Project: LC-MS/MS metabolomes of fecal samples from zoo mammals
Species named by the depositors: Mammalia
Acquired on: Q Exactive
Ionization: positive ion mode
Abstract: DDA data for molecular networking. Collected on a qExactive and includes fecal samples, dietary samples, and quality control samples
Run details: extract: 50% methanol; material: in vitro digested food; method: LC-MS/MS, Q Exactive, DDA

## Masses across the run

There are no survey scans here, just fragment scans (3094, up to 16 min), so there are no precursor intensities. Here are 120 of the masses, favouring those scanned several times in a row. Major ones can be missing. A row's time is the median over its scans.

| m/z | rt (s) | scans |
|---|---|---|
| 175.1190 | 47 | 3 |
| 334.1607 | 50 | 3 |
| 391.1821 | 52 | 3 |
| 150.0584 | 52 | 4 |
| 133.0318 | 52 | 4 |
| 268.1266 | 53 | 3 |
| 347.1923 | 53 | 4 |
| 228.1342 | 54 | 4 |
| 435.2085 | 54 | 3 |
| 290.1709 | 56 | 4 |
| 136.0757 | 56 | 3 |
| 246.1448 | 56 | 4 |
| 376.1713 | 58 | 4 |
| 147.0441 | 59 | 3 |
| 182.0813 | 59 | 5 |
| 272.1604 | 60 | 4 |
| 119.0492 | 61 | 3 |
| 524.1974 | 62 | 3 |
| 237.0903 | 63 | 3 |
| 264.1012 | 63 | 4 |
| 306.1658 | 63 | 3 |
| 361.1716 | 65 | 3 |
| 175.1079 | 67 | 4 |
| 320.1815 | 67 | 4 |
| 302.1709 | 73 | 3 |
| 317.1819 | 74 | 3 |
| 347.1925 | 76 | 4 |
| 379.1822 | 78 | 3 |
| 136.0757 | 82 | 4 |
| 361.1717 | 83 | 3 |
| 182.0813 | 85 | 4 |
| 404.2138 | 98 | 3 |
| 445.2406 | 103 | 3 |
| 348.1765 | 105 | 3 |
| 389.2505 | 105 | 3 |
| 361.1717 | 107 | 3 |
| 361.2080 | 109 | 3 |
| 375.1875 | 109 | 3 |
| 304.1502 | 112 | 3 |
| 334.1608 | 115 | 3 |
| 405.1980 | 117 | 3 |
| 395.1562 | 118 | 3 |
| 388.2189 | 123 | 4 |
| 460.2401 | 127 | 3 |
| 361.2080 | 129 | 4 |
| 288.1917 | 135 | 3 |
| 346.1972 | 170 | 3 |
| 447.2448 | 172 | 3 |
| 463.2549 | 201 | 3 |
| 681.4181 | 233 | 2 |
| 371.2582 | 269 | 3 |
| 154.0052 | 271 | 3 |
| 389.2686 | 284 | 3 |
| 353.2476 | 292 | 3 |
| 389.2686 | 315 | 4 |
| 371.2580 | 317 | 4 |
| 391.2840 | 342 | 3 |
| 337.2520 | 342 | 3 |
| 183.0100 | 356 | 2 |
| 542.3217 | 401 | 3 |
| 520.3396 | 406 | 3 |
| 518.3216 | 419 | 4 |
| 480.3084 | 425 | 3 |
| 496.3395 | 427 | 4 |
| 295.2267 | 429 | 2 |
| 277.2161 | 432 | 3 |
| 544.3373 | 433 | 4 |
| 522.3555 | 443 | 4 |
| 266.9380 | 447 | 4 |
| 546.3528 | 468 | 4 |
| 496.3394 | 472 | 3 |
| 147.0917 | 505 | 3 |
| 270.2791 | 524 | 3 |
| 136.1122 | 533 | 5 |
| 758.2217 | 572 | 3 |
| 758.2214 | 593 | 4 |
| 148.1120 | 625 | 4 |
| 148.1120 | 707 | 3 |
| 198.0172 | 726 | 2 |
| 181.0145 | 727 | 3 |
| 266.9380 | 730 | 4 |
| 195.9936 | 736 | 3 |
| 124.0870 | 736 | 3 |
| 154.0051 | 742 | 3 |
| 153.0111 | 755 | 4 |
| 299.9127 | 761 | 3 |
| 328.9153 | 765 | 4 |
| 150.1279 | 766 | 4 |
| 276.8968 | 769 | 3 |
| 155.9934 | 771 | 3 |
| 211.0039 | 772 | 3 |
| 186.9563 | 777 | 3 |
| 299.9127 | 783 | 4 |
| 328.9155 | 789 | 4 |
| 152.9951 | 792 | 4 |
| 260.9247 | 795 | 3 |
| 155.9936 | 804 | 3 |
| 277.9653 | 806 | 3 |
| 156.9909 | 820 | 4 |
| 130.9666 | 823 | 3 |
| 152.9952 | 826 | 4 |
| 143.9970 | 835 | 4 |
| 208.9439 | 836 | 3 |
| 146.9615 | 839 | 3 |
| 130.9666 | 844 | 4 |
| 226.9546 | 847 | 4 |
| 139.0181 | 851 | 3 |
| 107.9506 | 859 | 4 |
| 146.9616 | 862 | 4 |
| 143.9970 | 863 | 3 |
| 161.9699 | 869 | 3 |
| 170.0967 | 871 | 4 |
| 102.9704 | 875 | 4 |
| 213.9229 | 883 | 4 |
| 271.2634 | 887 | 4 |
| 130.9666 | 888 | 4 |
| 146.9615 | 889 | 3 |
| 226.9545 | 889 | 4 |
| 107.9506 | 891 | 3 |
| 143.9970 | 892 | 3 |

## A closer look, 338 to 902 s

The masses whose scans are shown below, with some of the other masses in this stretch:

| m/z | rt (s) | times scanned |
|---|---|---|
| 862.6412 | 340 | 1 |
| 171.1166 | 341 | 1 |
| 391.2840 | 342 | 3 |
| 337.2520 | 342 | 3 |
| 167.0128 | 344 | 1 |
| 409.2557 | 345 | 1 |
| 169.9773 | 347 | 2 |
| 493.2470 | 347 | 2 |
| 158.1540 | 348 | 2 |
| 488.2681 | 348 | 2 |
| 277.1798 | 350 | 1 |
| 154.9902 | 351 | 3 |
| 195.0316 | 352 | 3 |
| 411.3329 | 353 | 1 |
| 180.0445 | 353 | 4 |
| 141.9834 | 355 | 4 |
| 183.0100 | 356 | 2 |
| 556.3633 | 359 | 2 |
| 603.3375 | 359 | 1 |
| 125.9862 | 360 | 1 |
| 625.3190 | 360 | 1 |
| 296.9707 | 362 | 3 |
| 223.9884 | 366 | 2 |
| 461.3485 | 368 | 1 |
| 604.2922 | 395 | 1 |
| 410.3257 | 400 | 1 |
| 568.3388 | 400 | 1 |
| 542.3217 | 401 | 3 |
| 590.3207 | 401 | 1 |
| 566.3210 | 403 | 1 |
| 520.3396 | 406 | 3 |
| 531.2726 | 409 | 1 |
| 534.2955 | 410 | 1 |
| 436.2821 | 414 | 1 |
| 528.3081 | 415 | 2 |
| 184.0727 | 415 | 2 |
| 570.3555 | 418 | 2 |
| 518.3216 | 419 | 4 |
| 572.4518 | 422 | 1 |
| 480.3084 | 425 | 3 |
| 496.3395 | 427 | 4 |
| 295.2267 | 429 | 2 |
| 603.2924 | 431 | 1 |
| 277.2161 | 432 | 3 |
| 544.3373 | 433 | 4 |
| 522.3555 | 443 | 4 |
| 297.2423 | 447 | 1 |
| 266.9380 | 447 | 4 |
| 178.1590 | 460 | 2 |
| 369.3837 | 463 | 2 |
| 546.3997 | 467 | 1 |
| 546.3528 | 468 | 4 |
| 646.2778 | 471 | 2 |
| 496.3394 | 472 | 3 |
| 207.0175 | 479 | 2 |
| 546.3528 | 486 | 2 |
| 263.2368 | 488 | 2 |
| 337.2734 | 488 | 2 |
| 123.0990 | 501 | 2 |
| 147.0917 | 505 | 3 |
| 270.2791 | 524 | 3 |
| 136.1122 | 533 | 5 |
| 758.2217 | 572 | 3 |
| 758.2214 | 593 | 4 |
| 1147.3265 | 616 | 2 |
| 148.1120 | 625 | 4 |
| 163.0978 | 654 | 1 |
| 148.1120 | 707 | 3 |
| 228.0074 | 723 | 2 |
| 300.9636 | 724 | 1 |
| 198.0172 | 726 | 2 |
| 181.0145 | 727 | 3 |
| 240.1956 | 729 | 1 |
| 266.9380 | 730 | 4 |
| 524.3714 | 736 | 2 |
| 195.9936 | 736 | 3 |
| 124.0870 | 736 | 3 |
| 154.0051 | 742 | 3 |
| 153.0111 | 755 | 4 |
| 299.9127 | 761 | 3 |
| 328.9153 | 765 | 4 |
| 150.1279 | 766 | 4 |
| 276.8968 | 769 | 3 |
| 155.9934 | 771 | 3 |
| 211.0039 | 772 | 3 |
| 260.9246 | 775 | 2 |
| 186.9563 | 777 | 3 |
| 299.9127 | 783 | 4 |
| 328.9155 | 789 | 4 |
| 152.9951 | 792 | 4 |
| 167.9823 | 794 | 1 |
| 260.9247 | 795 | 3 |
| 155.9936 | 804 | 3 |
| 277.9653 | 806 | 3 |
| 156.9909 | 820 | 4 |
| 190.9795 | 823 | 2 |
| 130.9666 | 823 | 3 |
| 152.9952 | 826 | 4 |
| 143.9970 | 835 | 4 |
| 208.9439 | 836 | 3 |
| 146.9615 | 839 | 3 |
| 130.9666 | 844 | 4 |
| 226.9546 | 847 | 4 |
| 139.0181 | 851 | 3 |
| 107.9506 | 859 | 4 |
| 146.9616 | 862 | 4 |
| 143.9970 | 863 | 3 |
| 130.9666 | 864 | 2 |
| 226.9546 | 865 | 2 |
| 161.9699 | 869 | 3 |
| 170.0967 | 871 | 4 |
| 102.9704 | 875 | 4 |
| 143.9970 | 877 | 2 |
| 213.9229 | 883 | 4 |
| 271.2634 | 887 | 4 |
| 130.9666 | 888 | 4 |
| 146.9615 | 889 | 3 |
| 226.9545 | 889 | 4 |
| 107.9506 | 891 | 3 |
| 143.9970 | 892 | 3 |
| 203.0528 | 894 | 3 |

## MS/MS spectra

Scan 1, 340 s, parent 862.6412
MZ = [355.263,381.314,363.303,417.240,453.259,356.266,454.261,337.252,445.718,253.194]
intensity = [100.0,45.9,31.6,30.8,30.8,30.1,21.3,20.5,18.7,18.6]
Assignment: Not annotated.

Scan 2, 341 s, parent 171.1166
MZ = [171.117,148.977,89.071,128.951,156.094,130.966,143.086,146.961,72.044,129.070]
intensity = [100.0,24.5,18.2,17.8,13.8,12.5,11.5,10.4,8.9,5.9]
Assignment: Ion formula probably C13H15+. Possibly formed in the source.

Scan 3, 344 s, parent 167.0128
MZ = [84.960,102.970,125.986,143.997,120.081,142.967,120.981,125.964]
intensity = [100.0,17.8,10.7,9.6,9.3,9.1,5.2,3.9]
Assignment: Likely inorganic or metal-containing ion. Estimated probability 0.80.

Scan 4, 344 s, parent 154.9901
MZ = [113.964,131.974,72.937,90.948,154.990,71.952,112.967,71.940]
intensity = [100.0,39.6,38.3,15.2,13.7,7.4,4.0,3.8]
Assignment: Likely inorganic or metal-containing ion. Estimated probability 0.80.

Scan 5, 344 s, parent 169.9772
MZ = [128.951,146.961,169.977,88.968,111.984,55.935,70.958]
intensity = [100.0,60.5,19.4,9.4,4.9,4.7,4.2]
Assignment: Likely inorganic or metal-containing ion. Estimated probability 0.80.

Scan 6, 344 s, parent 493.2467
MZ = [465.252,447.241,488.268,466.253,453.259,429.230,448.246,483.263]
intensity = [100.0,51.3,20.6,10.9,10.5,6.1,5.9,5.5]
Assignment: Precursor loses CO to 465.252, CH2O2 to 447.241.

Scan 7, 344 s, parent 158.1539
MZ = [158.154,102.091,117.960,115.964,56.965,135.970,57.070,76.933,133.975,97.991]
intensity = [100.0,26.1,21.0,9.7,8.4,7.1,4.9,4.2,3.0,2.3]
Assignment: Ion formula C9H20NO+; adduct and structure open. A better scan would help confirm this.

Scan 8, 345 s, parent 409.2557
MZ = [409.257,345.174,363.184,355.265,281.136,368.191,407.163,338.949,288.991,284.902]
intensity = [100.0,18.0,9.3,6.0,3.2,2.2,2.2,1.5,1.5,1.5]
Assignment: Ion formula probably C21H38NaO6+. This ion alone may not settle the call.

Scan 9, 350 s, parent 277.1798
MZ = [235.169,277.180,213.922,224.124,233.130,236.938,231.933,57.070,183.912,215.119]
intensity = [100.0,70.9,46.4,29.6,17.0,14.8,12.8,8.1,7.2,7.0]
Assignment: Ion formula probably C17H25O3+. A better scan would help confirm this.

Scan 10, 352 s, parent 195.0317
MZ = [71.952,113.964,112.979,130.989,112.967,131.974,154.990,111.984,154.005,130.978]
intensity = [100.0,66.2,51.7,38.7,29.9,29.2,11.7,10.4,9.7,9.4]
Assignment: Likely inorganic or metal-containing ion. Estimated probability 0.80.

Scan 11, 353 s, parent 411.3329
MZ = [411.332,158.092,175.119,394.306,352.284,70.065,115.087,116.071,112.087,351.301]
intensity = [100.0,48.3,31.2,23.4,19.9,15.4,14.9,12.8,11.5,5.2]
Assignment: A weak lead: FA 16:1 amide of arginine, C22H42N4O3, [M+H]+. Estimated probability 0.65.
Annotated peaks: 411.332 = C22H43N4O3+ (precursor); 394.306 = C22H40N3O3+ (loss of NH3); 352.284 = C21H38NO3+ (loss of CH5N3); 351.301 = C21H39N2O2+ (loss of CH4N2O); 175.119 = C6H15N4O2+; 158.092 = C6H12N3O2+; 116.071 = C5H10NO2+; 115.087 = C5H11N2O+; 112.087 = C5H10N3+; 70.065 = C4H8N+

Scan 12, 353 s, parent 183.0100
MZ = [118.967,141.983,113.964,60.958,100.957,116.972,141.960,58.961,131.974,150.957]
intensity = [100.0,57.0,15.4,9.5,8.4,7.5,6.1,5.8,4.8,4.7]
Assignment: Likely inorganic or metal-containing ion. Estimated probability 0.80.

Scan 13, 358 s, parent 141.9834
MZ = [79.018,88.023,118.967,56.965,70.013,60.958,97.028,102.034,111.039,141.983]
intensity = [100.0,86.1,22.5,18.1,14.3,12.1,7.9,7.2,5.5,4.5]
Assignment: Likely inorganic or metal-containing ion. A better scan would help confirm this. Estimated probability 0.78.

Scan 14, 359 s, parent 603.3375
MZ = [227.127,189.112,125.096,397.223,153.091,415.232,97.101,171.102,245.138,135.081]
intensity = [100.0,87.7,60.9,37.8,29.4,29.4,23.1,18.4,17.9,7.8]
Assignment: Ion formula probably C30H51O12+.
Annotated peaks: 415.232 = C21H35O8+; 245.138 = C12H21O5+; 227.127 = C12H19O4+; 189.112 = C9H17O4+; 171.102 = C9H15O3+; 153.091 = C9H13O2+; 135.081 = C9H11O+; 125.096 = C8H13O+; 97.101 = C7H13+

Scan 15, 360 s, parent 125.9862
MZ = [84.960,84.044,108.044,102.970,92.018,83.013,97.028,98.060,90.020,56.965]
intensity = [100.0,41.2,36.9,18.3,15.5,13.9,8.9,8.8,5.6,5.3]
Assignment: Likely calcium adduct ion: CaC3H4NO2+. Estimated probability 0.65.

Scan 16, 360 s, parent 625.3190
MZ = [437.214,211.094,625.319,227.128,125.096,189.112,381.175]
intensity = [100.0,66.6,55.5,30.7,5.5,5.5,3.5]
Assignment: Ion formula probably C30H50NaO12+.
Annotated peaks: 625.319 = C30H50NaO12+ (precursor); 437.214 = C21H34NaO8+; 227.128 = C12H19O4+; 211.094 = C9H16NaO4+; 189.112 = C9H17O4+; 125.096 = C8H13O+

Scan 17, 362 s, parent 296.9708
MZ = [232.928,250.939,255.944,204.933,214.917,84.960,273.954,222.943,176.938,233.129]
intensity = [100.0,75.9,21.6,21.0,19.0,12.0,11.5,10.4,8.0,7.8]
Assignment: Likely inorganic or metal-containing ion. Estimated probability 0.80.

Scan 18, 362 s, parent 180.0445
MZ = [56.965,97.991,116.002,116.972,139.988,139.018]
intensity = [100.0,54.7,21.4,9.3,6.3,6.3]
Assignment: Likely calcium adduct ion: CaC6H10N3O+. Estimated probability 0.94.

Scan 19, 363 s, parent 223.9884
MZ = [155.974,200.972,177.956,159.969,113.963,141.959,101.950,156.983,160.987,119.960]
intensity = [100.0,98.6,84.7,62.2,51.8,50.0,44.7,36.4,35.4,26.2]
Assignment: Likely inorganic or metal-containing ion. Estimated probability 0.80.

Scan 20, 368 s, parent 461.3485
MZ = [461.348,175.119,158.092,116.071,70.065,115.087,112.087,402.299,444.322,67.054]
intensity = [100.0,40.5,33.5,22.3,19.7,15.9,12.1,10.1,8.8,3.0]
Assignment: Likely the lipid FA 20:4 amide of arginine (C26H44N4O3, [M+H]+). Estimated probability 0.77.
Annotated peaks: 461.348 = C26H45N4O3+ (precursor); 444.322 = C26H42N3O3+ (loss of NH3); 175.119 = C6H15N4O2+; 158.092 = C6H12N3O2+; 116.071 = C5H10NO2+; 115.087 = C5H11N2O+; 112.087 = C5H10N3+; 70.065 = C4H8N+; 67.054 = C5H7+

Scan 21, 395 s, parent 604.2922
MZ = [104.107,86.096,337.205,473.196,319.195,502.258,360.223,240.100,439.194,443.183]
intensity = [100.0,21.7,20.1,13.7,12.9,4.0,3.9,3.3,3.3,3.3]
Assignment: Small ions: 104.107 C5H14NO+, 86.096 C5H12N+.

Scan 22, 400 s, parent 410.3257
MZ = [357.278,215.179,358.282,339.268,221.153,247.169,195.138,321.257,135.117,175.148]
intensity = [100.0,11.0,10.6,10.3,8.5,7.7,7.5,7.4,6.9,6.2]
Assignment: [M+NH4]+ of C24H40O4: ChenoDeoxyCholic acid, CC(CCC(=O)O)C1CCC2C3C(O)CC4CC(O)CCC4(C)C3CCC12C, or an isomer much like it. Estimated probability 0.91.
Annotated peaks: 357.278 = C24H37O2+ (loss of 2 H2O + NH3); 339.268 = C24H35O+; 321.257 = C24H33+; 221.153 = C14H21O2+; 215.179 = C16H23+; 195.138 = C12H19O2+; 175.148 = C13H19+; 135.117 = C10H15+

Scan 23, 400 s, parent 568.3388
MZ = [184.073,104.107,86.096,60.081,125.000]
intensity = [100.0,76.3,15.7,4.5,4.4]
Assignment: Lipid: LPC 22:6 (C30H50NO7P, [M+H]+).
Annotated peaks: 184.073 = C5H15NO4P+; 125.000 = C2H6O4P+; 104.107 = C5H14NO+; 86.096 = C5H12N+; 60.081 = C3H10N+

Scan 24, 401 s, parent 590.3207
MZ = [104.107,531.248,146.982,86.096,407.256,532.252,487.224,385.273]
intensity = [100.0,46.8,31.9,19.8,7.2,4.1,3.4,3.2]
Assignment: Comes out with scan 23, and together they fit one molecule, C30H50NO7P, as [M+H]+ there and [M+Na]+ here. A weak lead: LPC 22:6, C30H50NO7P, [M+Na]+. Estimated probability 0.69.
Annotated peaks: 531.248 = C27H41NaO7P+ (loss of C3H9N); 146.982 = C2H5NaO4P+; 104.107 = C5H14NO+; 86.096 = C5H12N+

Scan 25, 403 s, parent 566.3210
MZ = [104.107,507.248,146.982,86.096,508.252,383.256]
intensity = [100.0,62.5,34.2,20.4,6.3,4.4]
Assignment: Likely the lipid LPC 20:4 (C28H50NO7P, [M+Na]+). Estimated probability 0.88.
Annotated peaks: 507.248 = C25H41NaO7P+ (loss of C3H9N); 146.982 = C2H5NaO4P+; 104.107 = C5H14NO+; 86.096 = C5H12N+

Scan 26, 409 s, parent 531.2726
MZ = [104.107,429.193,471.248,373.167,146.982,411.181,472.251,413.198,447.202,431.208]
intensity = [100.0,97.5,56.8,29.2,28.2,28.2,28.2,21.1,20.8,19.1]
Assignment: Small ions: 104.107 C5H14NO+.

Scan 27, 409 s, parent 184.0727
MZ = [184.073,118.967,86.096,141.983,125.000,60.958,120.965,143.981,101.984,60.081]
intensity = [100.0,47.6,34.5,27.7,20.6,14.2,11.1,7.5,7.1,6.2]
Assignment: Ion formula C5H15NO4P+; adduct and structure open. Possibly formed in the source.

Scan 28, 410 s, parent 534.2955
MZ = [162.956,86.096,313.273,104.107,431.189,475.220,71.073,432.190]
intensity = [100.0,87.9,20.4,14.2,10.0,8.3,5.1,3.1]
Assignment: Likely formula C24H50NO7P ([M+K]+, ion C24H50KNO7P+). Estimated probability 0.96. Likely class: Glycerophospholipids.
Annotated peaks: 313.273 = C19H37O3+; 162.956 = C2H5KO4P+; 104.107 = C5H14NO+; 86.096 = C5H12N+

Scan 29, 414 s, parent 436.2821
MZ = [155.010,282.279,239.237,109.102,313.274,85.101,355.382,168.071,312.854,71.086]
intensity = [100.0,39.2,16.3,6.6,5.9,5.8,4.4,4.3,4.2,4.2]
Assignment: A weak lead: LPE 16:0, C21H44NO7P, [M+H-H2O]+. Estimated probability 0.70.
Annotated peaks: 313.274 = C19H37O3+; 282.279 = C18H36NO+; 239.237 = C16H31O+; 155.010 = C3H8O5P+; 109.102 = C8H13+; 85.101 = C6H13+; 71.086 = C5H11+

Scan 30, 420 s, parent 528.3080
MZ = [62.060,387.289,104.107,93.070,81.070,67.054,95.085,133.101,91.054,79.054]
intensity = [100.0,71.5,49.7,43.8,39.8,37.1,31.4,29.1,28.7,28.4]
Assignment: Ion formula probably C27H47NO7P+. Estimated probability 0.65.
Annotated peaks: 387.289 = C25H39O3+; 133.101 = C10H13+; 104.107 = C5H14NO+; 95.085 = C7H11+; 93.070 = C7H9+; 91.054 = C7H7+; 81.070 = C6H9+; 79.054 = C6H7+; 67.054 = C5H7+; 62.060 = C2H8NO+

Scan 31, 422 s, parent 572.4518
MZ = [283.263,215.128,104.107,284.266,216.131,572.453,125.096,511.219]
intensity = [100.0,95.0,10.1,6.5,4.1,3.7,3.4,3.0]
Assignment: Ion formula probably C32H62NO7+. Estimated probability 0.67.
Chance of each structure for C32H62NO7 [M]+: 0.14 CCCCCCCCCCCCCCCC(=O)OCC[N+](C)(CCO)CCOC(=O)CCCCCCCC(=O)O (in silico); 0.86 something else
Annotated peaks: 572.453 = C32H62NO7+ (precursor); 283.263 = C18H35O2+; 215.128 = C11H19O4+; 104.107 = C5H14NO+

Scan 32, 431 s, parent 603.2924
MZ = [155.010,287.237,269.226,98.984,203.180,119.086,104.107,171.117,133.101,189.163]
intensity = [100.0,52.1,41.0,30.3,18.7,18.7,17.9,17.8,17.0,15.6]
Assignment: Ion formula probably C29H48O11P+. Estimated probability 0.69.
Annotated peaks: 287.237 = C20H31O+; 269.226 = C20H29+; 203.180 = C15H23+; 189.163 = C14H21+; 171.117 = C13H15+; 155.010 = C3H8O5P+; 133.101 = C10H13+; 119.086 = C9H11+; 98.984 = H4O4P+

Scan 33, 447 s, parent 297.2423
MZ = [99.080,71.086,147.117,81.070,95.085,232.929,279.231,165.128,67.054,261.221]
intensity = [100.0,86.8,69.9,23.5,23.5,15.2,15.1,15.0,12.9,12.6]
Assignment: A weak lead: FA 18:2;O, C18H32O3, [M+H]+. Estimated probability 0.67.
Annotated peaks: 261.221 = C18H29O+ (loss of 2 H2O); 165.128 = C11H17O+; 147.117 = C11H15+; 99.080 = C6H11O+; 95.085 = C7H11+; 81.070 = C6H9+; 71.086 = C5H11+; 67.054 = C5H7+

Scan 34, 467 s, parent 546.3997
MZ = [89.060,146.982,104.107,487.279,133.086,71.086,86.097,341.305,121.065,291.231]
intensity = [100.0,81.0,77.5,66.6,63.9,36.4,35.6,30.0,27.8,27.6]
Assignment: Ion formula probably C29H56NO8+. Estimated probability 0.76.
Annotated peaks: 341.305 = C21H41O3+; 291.231 = C19H31O2+; 121.065 = C8H9O+; 71.086 = C5H11+

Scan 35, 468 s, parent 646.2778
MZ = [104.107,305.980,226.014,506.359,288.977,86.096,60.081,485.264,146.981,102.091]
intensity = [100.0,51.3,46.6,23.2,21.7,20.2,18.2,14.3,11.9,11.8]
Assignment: Small ions: 104.107 C5H14NO+, 102.091 C5H12NO+, 86.096 C5H12N+, 60.081 C3H10N+.

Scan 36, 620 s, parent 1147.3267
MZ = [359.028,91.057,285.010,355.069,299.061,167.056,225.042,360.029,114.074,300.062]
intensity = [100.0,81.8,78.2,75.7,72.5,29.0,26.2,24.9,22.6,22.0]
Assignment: Likely siloxane background ion. Estimated probability 0.95.

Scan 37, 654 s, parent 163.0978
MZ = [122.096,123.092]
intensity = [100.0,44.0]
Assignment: Ion formula C8H11N4+; adduct and structure open. A better scan would help confirm this. Some main peaks are unassigned, so the spectrum may be mixed.

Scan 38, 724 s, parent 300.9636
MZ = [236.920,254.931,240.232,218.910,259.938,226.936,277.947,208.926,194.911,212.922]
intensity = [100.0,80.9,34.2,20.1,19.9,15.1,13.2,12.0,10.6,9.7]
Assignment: Likely inorganic or metal-containing ion. Estimated probability 0.80.

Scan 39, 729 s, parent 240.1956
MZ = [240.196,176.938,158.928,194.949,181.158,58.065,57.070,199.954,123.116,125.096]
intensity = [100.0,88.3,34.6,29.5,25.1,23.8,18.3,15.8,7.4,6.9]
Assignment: Small ions: 125.096 C8H13O+, 123.116 C9H15+, 58.065 C3H8N+, 57.070 C4H9+.

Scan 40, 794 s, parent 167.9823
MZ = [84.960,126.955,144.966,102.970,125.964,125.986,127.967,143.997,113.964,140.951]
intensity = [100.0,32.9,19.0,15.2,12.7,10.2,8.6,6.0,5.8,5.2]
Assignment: Likely inorganic or metal-containing ion. Estimated probability 0.80.

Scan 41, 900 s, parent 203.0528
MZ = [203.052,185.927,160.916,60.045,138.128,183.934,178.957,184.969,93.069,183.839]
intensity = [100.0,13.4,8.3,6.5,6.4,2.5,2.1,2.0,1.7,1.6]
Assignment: Likely inorganic or metal-containing ion. A better scan would help confirm this. Estimated probability 0.78.

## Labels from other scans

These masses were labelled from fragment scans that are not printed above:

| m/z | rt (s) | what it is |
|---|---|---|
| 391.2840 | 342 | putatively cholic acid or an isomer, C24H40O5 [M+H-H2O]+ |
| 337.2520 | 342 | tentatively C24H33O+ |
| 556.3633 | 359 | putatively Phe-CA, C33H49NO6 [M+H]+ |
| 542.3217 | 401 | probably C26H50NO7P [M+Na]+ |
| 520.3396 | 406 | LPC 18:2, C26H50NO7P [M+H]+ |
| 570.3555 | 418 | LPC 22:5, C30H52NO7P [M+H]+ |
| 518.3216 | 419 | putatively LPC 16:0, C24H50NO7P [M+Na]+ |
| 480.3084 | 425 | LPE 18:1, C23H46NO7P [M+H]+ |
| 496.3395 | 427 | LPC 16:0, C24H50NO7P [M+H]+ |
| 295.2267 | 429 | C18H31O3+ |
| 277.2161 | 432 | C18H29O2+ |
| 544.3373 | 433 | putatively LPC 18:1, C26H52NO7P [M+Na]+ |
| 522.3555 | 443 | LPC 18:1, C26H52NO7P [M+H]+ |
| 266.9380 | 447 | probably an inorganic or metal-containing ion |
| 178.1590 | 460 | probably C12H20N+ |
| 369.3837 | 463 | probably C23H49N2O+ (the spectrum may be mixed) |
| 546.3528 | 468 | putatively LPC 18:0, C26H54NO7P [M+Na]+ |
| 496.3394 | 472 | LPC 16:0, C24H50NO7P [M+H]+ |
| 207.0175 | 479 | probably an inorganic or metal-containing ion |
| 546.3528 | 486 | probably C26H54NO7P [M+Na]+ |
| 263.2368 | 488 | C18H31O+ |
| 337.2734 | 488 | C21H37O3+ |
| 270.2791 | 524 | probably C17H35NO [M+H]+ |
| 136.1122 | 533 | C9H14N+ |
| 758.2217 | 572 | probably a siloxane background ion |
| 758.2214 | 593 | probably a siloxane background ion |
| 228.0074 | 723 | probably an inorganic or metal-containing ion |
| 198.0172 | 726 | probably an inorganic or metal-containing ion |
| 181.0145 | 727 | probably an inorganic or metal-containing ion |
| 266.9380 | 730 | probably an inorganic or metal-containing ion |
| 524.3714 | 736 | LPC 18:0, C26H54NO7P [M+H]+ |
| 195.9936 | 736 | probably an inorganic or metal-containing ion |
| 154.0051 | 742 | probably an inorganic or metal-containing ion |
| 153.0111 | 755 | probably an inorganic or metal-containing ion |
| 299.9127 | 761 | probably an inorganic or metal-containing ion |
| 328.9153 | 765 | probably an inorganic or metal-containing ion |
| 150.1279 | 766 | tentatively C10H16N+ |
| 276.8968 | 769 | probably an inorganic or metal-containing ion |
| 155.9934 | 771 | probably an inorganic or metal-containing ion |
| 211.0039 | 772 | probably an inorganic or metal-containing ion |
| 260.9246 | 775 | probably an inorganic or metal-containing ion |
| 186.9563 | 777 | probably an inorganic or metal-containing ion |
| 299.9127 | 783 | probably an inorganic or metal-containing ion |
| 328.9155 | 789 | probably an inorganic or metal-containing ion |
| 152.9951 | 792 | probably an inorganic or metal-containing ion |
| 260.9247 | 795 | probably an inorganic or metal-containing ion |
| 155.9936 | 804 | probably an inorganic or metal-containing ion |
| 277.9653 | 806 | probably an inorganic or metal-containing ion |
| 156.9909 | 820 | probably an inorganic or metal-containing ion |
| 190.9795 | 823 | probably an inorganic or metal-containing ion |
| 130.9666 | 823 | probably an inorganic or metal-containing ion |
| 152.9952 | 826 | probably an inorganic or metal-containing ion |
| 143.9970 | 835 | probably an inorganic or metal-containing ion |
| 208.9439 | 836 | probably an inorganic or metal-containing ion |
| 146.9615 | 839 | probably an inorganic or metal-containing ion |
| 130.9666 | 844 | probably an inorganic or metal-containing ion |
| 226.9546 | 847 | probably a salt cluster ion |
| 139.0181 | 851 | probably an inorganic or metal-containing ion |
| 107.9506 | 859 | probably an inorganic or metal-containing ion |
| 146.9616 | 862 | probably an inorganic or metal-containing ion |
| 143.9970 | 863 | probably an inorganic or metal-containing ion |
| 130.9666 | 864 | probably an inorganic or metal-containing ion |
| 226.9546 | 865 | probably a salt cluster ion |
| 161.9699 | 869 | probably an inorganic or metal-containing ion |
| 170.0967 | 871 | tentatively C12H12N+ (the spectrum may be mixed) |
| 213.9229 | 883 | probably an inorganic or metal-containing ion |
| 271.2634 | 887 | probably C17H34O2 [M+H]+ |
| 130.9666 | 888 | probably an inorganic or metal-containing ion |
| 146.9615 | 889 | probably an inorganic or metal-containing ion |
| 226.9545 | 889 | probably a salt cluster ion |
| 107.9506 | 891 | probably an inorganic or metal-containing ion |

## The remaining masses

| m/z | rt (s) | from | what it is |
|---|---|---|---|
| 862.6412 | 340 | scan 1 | unknown |
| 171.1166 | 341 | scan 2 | tentatively C13H15+ |
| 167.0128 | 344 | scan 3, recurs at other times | probably an inorganic or metal-containing ion (perhaps background, or a peak's tail) |
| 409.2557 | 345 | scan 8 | tentatively C21H38NaO6+ |
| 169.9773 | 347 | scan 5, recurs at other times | probably an inorganic or metal-containing ion (perhaps background, or a peak's tail) |
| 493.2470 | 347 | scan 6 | unknown |
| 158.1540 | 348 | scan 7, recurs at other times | probably C9H20NO+ (perhaps background, or a peak's tail) |
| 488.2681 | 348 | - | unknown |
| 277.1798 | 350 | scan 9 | tentatively C17H25O3+ |
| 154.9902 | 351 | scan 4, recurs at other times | probably an inorganic or metal-containing ion (perhaps background, or a peak's tail) |
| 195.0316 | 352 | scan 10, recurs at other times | probably an inorganic or metal-containing ion (perhaps background, or a peak's tail) |
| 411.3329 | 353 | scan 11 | tentatively FA 16:1 amide of arginine, C22H42N4O3 [M+H]+ |
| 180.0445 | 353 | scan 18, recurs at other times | probably a calcium adduct ion (perhaps background, or a peak's tail) |
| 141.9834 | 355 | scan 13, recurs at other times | probably an inorganic or metal-containing ion (perhaps background, or a peak's tail) |
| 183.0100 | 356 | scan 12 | probably an inorganic or metal-containing ion |
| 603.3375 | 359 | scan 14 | tentatively C30H51O12+ |
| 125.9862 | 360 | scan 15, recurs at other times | probably a calcium adduct ion (perhaps background, or a peak's tail) |
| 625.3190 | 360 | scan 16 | tentatively C30H50NaO12+ |
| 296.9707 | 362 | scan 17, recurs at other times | probably an inorganic or metal-containing ion (perhaps background, or a peak's tail) |
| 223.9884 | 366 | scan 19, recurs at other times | probably an inorganic or metal-containing ion (perhaps background, or a peak's tail) |
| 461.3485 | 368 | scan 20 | likely FA 20:4 amide of arginine, C26H44N4O3 [M+H]+ |
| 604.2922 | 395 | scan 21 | unknown |
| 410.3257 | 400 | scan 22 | ChenoDeoxyCholic acid or an isomer, C24H40O4 [M+NH4]+ |
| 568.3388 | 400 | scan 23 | LPC 22:6, C30H50NO7P [M+H]+ |
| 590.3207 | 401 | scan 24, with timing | probably [M+Na]+ of the molecule that gives 568.3388 (LPC 22:6) |
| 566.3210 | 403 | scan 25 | likely LPC 20:4, C28H50NO7P [M+Na]+ |
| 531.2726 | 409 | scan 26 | unknown |
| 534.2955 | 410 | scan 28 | probably C24H50NO7P [M+K]+ |
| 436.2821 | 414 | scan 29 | tentatively LPE 16:0, C21H44NO7P [M+H-H2O]+ |
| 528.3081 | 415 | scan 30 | tentatively C27H47NO7P+ |
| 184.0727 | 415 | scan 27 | probably C5H15NO4P+ |
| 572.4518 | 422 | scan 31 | tentatively C32H62NO7+ |
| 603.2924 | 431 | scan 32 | tentatively C29H48O11P+ |
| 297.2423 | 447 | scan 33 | tentatively FA 18:2;O, C18H32O3 [M+H]+ |
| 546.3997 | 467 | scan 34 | tentatively C29H56NO8+ |
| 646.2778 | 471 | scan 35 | unknown |
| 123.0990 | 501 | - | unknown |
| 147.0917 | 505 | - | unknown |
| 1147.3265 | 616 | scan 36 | probably a siloxane background ion |
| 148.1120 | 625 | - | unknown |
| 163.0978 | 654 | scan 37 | probably C8H11N4+ (the spectrum may be mixed) |
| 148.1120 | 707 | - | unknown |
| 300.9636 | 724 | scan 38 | probably an inorganic or metal-containing ion |
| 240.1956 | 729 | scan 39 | unknown |
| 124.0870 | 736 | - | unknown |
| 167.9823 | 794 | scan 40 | probably an inorganic or metal-containing ion |
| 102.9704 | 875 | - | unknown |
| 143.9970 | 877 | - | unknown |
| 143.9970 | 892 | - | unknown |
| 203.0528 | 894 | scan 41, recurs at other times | probably an inorganic or metal-containing ion (perhaps background, or a peak's tail) |

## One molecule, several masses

- At 400 s, 2 masses probably come from one molecule, LPC 22:6 (C30H50NO7P): 568.3388 [M+H]+ and 590.3207 [M+Na]+.